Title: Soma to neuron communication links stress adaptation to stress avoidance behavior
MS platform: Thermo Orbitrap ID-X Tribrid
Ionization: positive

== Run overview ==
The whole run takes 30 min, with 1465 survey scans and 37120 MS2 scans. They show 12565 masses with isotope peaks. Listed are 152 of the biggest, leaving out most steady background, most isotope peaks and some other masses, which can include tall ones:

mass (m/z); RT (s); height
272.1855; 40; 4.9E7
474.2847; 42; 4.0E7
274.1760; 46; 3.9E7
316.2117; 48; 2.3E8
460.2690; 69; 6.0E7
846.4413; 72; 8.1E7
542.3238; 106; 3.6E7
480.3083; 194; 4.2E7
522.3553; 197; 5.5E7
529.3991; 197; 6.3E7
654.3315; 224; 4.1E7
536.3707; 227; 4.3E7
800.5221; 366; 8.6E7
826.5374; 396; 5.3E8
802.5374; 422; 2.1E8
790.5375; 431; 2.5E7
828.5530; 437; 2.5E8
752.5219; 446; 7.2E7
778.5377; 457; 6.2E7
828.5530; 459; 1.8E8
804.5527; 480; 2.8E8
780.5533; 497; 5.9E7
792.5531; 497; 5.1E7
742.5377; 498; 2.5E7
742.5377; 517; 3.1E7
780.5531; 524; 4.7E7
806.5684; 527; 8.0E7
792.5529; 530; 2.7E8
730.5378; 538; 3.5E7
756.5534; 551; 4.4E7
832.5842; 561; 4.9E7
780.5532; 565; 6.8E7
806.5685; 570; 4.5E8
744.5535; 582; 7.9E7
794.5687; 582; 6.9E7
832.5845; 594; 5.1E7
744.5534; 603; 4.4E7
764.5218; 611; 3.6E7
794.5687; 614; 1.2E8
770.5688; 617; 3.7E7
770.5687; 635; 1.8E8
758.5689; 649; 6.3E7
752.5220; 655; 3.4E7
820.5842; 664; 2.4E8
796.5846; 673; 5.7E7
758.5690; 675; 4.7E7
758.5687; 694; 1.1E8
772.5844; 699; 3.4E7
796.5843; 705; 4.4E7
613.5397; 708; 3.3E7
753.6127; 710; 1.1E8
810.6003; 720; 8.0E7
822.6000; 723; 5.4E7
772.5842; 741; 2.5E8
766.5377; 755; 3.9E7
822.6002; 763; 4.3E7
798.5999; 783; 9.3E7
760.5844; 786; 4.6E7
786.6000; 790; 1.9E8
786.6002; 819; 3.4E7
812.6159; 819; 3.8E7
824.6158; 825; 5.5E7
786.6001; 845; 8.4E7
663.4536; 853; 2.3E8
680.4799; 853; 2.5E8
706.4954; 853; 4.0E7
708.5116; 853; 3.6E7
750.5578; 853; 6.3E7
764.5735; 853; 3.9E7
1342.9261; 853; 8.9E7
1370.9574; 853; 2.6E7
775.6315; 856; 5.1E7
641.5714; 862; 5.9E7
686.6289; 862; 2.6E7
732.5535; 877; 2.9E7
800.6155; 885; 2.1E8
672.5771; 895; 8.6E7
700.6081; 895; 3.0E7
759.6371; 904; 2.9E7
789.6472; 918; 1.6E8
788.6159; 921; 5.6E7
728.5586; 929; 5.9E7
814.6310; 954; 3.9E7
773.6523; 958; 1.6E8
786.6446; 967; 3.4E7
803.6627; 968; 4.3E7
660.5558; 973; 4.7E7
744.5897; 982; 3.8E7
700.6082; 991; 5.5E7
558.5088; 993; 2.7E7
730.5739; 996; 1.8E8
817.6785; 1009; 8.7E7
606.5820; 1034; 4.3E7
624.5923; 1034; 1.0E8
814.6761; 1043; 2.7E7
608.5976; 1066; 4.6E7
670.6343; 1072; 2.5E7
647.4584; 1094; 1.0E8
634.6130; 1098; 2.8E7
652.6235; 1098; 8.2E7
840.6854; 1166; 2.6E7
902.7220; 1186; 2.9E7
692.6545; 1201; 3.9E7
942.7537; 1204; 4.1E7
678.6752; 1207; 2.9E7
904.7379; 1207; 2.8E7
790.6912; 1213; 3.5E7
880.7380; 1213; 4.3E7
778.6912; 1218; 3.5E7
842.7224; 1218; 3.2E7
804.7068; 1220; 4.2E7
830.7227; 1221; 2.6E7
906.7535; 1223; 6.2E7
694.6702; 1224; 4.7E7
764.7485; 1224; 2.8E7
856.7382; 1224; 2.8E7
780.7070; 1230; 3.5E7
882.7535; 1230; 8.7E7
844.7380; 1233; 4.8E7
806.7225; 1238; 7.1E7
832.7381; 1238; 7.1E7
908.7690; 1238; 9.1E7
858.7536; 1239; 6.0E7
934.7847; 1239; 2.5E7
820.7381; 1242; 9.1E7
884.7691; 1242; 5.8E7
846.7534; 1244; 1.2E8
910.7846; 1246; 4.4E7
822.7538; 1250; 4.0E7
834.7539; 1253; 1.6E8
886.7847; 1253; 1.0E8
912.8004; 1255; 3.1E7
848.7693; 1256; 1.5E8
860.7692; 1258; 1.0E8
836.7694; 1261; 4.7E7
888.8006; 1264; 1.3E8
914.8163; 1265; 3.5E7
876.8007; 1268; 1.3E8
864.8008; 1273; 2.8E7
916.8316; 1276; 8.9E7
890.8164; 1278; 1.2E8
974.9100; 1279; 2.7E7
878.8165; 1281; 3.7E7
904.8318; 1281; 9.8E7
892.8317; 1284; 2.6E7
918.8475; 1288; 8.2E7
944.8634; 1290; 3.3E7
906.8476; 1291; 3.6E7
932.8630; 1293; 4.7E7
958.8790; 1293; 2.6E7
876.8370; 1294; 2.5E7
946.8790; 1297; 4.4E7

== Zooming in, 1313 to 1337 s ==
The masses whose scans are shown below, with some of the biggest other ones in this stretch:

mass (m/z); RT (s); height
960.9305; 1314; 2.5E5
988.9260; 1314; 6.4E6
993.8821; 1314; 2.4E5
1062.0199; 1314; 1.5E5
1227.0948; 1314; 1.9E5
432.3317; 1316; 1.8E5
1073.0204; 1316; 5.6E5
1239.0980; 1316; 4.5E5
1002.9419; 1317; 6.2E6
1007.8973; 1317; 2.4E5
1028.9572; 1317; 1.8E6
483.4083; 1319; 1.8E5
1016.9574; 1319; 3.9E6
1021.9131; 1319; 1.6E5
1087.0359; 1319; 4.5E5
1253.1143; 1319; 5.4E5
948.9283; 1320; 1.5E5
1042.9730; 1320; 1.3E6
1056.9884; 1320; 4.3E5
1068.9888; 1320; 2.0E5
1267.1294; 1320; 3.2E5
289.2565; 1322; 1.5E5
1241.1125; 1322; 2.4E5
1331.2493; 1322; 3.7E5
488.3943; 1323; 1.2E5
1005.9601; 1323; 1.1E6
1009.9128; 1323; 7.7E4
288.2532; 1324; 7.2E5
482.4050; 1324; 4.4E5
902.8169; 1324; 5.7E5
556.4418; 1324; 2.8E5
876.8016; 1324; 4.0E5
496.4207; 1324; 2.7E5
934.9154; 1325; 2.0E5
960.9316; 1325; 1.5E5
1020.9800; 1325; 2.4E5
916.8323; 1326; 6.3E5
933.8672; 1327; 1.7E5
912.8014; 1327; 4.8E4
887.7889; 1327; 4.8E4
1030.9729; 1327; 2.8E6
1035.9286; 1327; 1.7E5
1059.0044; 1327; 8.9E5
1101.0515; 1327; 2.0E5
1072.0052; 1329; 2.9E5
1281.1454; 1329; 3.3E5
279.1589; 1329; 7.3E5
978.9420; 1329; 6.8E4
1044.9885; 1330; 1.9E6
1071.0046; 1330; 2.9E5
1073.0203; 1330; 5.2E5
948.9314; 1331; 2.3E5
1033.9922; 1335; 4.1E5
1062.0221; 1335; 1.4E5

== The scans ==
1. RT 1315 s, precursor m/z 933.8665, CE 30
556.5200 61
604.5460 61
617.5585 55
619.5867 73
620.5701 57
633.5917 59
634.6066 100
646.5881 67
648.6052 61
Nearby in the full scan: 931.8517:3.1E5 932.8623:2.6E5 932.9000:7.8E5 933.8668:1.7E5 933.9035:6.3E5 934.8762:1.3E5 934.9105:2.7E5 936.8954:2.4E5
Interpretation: The ion is C59H114NO6+. The selected precursor is its M+1 isotope peak. Confidence 0.97. The spectrum may be mixed.

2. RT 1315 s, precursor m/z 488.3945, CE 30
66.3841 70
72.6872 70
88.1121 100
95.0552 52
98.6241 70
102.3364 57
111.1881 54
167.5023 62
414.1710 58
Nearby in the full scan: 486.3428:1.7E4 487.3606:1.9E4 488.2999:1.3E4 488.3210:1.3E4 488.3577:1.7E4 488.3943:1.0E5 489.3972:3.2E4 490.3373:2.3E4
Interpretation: Best ion formula, uncertain: C27H54NO6+. Some main peaks are unassigned, so the spectrum may be mixed.

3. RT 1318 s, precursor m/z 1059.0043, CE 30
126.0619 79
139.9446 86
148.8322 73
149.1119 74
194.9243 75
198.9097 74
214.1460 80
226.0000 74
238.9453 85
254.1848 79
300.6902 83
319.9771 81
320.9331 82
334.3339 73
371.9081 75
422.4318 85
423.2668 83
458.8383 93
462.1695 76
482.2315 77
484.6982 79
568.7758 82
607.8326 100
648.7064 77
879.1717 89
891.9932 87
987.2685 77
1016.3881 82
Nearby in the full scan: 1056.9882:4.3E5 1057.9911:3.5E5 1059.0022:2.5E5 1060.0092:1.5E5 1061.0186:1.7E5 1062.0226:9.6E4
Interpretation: Best ion formula, uncertain: C68H132NO6+. A better scan would help confirm this. Some main peaks are unassigned, so the spectrum may be mixed.

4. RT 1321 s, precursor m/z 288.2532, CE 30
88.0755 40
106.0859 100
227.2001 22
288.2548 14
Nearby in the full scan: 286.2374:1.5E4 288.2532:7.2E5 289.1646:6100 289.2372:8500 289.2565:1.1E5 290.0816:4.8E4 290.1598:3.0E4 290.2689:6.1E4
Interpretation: [M+H]+ of C16H33NO3: Lauryl diethanolamide, CCCCCCCCCCCC(=O)N(CCO)CCO, or an isomer much like it. Confidence 0.99.
Ranked candidates for C16H33NO3 [M+H]+: Lauryl diethanolamide, CCCCCCCCCCCC(=O)N(CCO)CCO, p=0.16 | not listed, p=0.84
Peaks: 88.0755: C4H10NO+ | 106.0859: C4H12NO2+ | 227.2001: C14H27O2+ (loss of C2H7NO) | 288.2548: C16H34NO3+ precursor

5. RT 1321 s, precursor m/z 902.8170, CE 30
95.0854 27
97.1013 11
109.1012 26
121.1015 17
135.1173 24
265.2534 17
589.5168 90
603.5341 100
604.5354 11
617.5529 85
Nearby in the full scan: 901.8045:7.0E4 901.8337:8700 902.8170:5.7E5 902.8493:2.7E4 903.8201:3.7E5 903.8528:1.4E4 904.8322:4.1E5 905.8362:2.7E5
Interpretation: [M+NH4]+ of TG 54:3, C57H104O6 (rule-based lipid annotation).
Peaks: 95.0854: C7H11+ | 97.1013: C7H13+ | 109.1012: C8H13+ | 121.1015: C9H13+ | 135.1173: C10H15+ | 589.5168: C38H69O4+ | 603.5341: C39H71O4+

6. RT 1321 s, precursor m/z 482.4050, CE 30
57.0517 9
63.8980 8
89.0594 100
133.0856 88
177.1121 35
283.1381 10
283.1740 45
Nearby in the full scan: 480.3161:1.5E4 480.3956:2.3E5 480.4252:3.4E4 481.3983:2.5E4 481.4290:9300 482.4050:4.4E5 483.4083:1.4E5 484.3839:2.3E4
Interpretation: Ion C25H56NO7+, likely [M+NH4]+ of C25H52O7; structure open. Confidence 0.93. Class: Organooxygen compounds.
Ranked candidates for C25H52O7 [M+NH4]+: CCCCCCCCCCCCCOCCOCCOCCOCCOCCOCCO, p=0.28 | CCCCCCCCCCCC(C)OCCOCCOCCOCCOCCOCCO (in silico), p=0.06 | not listed, p=0.66
Peaks: 283.1740: C12H27O7+

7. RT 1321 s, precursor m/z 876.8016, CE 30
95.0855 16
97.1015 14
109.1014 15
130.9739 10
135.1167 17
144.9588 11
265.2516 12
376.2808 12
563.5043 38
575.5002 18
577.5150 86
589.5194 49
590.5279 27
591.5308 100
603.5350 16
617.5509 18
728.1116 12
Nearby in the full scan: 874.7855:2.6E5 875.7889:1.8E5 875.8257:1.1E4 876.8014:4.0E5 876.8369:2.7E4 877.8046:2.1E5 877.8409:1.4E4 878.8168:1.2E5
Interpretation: Level 3: TG 52:2 | C55H102O6 | [M+NH4]+. Sum composition; the individual chains are not resolved.
Peaks: 95.0855: C7H11+ | 97.1015: C7H13+ | 109.1014: C8H13+ | 135.1167: C10H15+ | 265.2516: C18H33O+ | 589.5194: C38H69O4+ | 603.5350: C39H71O4+

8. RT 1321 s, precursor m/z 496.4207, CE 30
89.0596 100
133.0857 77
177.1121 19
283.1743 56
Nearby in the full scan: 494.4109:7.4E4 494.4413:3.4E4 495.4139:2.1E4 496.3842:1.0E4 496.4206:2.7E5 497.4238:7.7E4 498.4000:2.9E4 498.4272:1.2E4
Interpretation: Ion C26H58NO7+, likely [M+NH4]+ of C26H54O7; structure open. Confidence 0.92. Class: Organooxygen compounds.
Peaks: 283.1743: C12H27O7+

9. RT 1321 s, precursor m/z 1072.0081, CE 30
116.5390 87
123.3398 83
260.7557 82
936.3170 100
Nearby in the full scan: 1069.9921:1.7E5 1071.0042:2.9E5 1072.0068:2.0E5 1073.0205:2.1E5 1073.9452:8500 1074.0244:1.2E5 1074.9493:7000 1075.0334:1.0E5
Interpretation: Best ion formula, uncertain: C69H132NO6+. The selected precursor is its M+1 isotope peak.

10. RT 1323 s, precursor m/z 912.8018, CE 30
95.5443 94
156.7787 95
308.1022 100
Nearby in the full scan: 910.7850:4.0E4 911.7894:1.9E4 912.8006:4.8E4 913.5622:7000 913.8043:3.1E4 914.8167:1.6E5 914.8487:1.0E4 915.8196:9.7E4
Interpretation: Best ion formula, uncertain: C58H106NO6+. A better scan would help confirm this. Some main peaks are unassigned, so the spectrum may be mixed.

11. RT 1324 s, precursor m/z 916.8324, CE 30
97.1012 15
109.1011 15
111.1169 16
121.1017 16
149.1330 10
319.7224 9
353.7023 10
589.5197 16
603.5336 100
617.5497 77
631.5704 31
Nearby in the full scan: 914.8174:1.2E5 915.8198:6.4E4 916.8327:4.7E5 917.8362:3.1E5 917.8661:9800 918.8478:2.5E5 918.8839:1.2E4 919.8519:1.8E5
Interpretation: Lipid: TG 55:3 (C58H106O6, [M+NH4]+).
Peaks: 97.1012: C7H13+ | 109.1011: C8H13+ | 111.1169: C8H15+ | 121.1017: C9H13+ | 149.1330: C11H17+ | 603.5336: C39H71O4+ | 617.5497: C40H73O4+

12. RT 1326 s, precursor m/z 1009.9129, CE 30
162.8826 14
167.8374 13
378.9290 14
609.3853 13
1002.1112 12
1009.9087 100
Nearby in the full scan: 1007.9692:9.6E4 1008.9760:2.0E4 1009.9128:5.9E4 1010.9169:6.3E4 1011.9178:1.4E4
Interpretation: Best ion formula, uncertain: C64H122NaO6+. Another ion of the same compound would help confirm this.

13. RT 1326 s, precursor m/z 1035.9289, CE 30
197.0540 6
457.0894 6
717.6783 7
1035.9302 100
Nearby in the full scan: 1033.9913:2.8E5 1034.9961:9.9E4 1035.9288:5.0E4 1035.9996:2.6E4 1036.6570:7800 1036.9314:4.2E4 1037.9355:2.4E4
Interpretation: The ion is C66H124NaO6+. Another ion of the same compound would help confirm this.

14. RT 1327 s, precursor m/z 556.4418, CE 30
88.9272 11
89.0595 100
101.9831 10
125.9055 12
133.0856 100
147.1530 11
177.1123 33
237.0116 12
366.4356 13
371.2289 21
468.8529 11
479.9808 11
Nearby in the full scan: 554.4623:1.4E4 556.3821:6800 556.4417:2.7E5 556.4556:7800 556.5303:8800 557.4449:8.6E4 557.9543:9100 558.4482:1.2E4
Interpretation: [M+NH4]+ of C28H58O9; probably Octaethylene glycol monododecyl ether, CCCCCCCCCCCCOCCOCCOCCOCCOCCOCCOCCOCCO or a near isomer. Confidence 0.73. Class: Organooxygen compounds.
Peaks: 89.0595: C4H9O2+ | 133.0856: C6H13O3+ | 177.1123: C8H17O4+

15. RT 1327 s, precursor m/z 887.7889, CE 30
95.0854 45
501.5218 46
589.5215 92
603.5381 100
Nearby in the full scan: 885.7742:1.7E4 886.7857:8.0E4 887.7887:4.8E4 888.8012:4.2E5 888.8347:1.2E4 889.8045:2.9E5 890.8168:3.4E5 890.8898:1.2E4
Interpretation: Best ion formula, uncertain: C56H104NO6+. The selected precursor is its M+1 isotope peak.

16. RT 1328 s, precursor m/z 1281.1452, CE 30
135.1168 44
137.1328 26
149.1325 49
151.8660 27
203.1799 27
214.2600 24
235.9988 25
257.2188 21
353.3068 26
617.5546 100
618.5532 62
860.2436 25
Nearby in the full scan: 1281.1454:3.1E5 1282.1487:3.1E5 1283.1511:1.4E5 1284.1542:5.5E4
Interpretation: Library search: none. No formula scored well. Small ions: 149.1325 C11H17+, 135.1168 C10H15+.

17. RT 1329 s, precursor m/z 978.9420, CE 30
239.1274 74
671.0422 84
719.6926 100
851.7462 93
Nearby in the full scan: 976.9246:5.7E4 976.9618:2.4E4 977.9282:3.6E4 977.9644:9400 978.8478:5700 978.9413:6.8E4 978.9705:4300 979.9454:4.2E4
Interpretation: The ion is C62H124NO6+. Some main peaks are unassigned, so the spectrum may be mixed.

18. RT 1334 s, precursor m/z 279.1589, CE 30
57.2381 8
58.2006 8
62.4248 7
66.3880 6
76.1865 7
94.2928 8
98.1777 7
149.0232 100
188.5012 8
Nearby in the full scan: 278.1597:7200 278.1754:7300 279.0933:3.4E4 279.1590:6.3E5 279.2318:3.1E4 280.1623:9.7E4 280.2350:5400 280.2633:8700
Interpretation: The ion is C16H23O4+. Confidence 0.98. Class: Benzene and substituted derivatives. A better scan would help confirm this.
Ranked candidates for C16H22O4 [M+H]+: Dibutyl phthalate, CCCCOC(=O)c1ccccc1C(=O)OCCCC, p=0.23 | Octyl hydrogen phthalate, CCCCCCCCOC(=O)c1ccccc1C(=O)O, p=0.10 | Diisobutyl phthalate, CC(C)COC(=O)c1ccccc1C(=O)OCC(C)C, p=0.08 | MEHP, CCCCC(CC)COC(=O)c1ccccc1C(=O)O, p=0.06 | not listed, p=0.53
Peaks: 149.0232: C8H5O3+

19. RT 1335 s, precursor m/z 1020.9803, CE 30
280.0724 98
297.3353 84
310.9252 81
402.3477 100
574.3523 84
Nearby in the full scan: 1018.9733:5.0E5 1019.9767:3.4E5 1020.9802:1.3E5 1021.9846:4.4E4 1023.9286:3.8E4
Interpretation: Best ion formula, uncertain: C65H128NO6+. The selected precursor is its M+2 isotope peak.

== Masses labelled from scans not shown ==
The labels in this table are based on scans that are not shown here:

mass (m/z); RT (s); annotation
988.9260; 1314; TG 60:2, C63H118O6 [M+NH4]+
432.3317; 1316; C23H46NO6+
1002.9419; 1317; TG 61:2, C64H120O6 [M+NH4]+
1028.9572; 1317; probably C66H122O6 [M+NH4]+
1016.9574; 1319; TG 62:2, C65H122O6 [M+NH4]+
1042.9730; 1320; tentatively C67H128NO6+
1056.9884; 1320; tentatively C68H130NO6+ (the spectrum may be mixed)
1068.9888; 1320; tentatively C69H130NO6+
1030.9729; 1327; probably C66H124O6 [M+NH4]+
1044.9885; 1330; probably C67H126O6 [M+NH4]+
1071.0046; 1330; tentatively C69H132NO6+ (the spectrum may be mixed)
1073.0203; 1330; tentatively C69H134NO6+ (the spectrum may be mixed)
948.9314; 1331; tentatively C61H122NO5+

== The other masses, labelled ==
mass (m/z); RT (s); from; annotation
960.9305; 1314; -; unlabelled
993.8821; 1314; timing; probably [M+Na]+ of the molecule that gives 988.9260 (TG 60:2)
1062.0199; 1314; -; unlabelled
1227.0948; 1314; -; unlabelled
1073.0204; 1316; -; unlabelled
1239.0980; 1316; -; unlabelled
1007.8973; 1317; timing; probably [M+Na]+ of the molecule that gives 1002.9419 (TG 61:2)
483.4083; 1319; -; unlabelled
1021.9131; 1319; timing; probably [M+Na]+ of the molecule that gives 1016.9574 (TG 62:2)
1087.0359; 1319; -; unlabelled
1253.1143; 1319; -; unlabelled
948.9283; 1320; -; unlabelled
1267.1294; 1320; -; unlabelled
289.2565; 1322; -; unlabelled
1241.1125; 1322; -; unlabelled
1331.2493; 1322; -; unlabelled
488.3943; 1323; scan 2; tentatively C27H54NO6+ (the spectrum may be mixed)
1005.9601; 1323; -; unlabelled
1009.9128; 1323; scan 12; tentatively C64H122NaO6+
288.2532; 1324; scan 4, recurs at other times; Lauryl diethanolamide or an isomer, C16H33NO3 [M+H]+, usually a lab contaminant (perhaps background, or a peak's tail)
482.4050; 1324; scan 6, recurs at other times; probably C25H52O7 [M+NH4]+ (perhaps background, or a peak's tail)
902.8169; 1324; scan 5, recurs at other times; TG 54:3, C57H104O6 [M+NH4]+ (perhaps background, or a peak's tail)
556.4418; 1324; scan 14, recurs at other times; likely Octaethylene glycol monododecyl ether or an isomer, C28H58O9 [M+NH4]+, usually a lab contaminant (perhaps background, or a peak's tail)
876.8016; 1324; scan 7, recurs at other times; TG 52:2, C55H102O6 [M+NH4]+ (perhaps background, or a peak's tail)
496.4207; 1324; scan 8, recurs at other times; probably C26H54O7 [M+NH4]+ (perhaps background, or a peak's tail)
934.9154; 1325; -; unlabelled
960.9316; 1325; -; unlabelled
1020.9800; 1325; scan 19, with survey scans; probably an isotope peak of 1019.9750
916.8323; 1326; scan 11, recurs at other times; TG 55:3, C58H106O6 [M+NH4]+ (perhaps background, or a peak's tail)
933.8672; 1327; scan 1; perhaps an isotope peak of C59H114NO6+
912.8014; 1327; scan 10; tentatively C58H106NO6+ (the spectrum may be mixed)
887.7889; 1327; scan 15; perhaps an isotope peak of C56H104NO6+
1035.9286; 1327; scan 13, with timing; probably [M+Na]+ of the molecule that gives 1030.9729 (C66H124O6)
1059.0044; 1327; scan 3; tentatively C68H132NO6+ (the spectrum may be mixed)
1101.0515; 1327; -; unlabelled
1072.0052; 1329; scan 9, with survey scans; probably an isotope peak of 1071.0046
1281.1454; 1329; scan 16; unlabelled
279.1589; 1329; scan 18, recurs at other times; probably C16H23O4+ (perhaps background, or a peak's tail)
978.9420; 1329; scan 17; probably C62H124NO6+ (the spectrum may be mixed)
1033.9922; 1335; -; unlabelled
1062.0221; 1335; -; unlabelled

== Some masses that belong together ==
- At 1314 s, 2 masses probably come from one molecule, TG 60:2 (C63H118O6): 988.9260 [M+NH4]+ and 993.8821 [M+Na]+.
- At 1317 s, 2 masses probably come from one molecule, TG 61:2 (C64H120O6): 1002.9419 [M+NH4]+ and 1007.8973 [M+Na]+.
- At 1319 s, 2 masses probably come from one molecule, TG 62:2 (C65H122O6): 1016.9574 [M+NH4]+ and 1021.9131 [M+Na]+.
- At 1327 s, 2 masses probably come from one molecule, C66H124O6: 1030.9729 [M+NH4]+ and 1035.9286 [M+Na]+.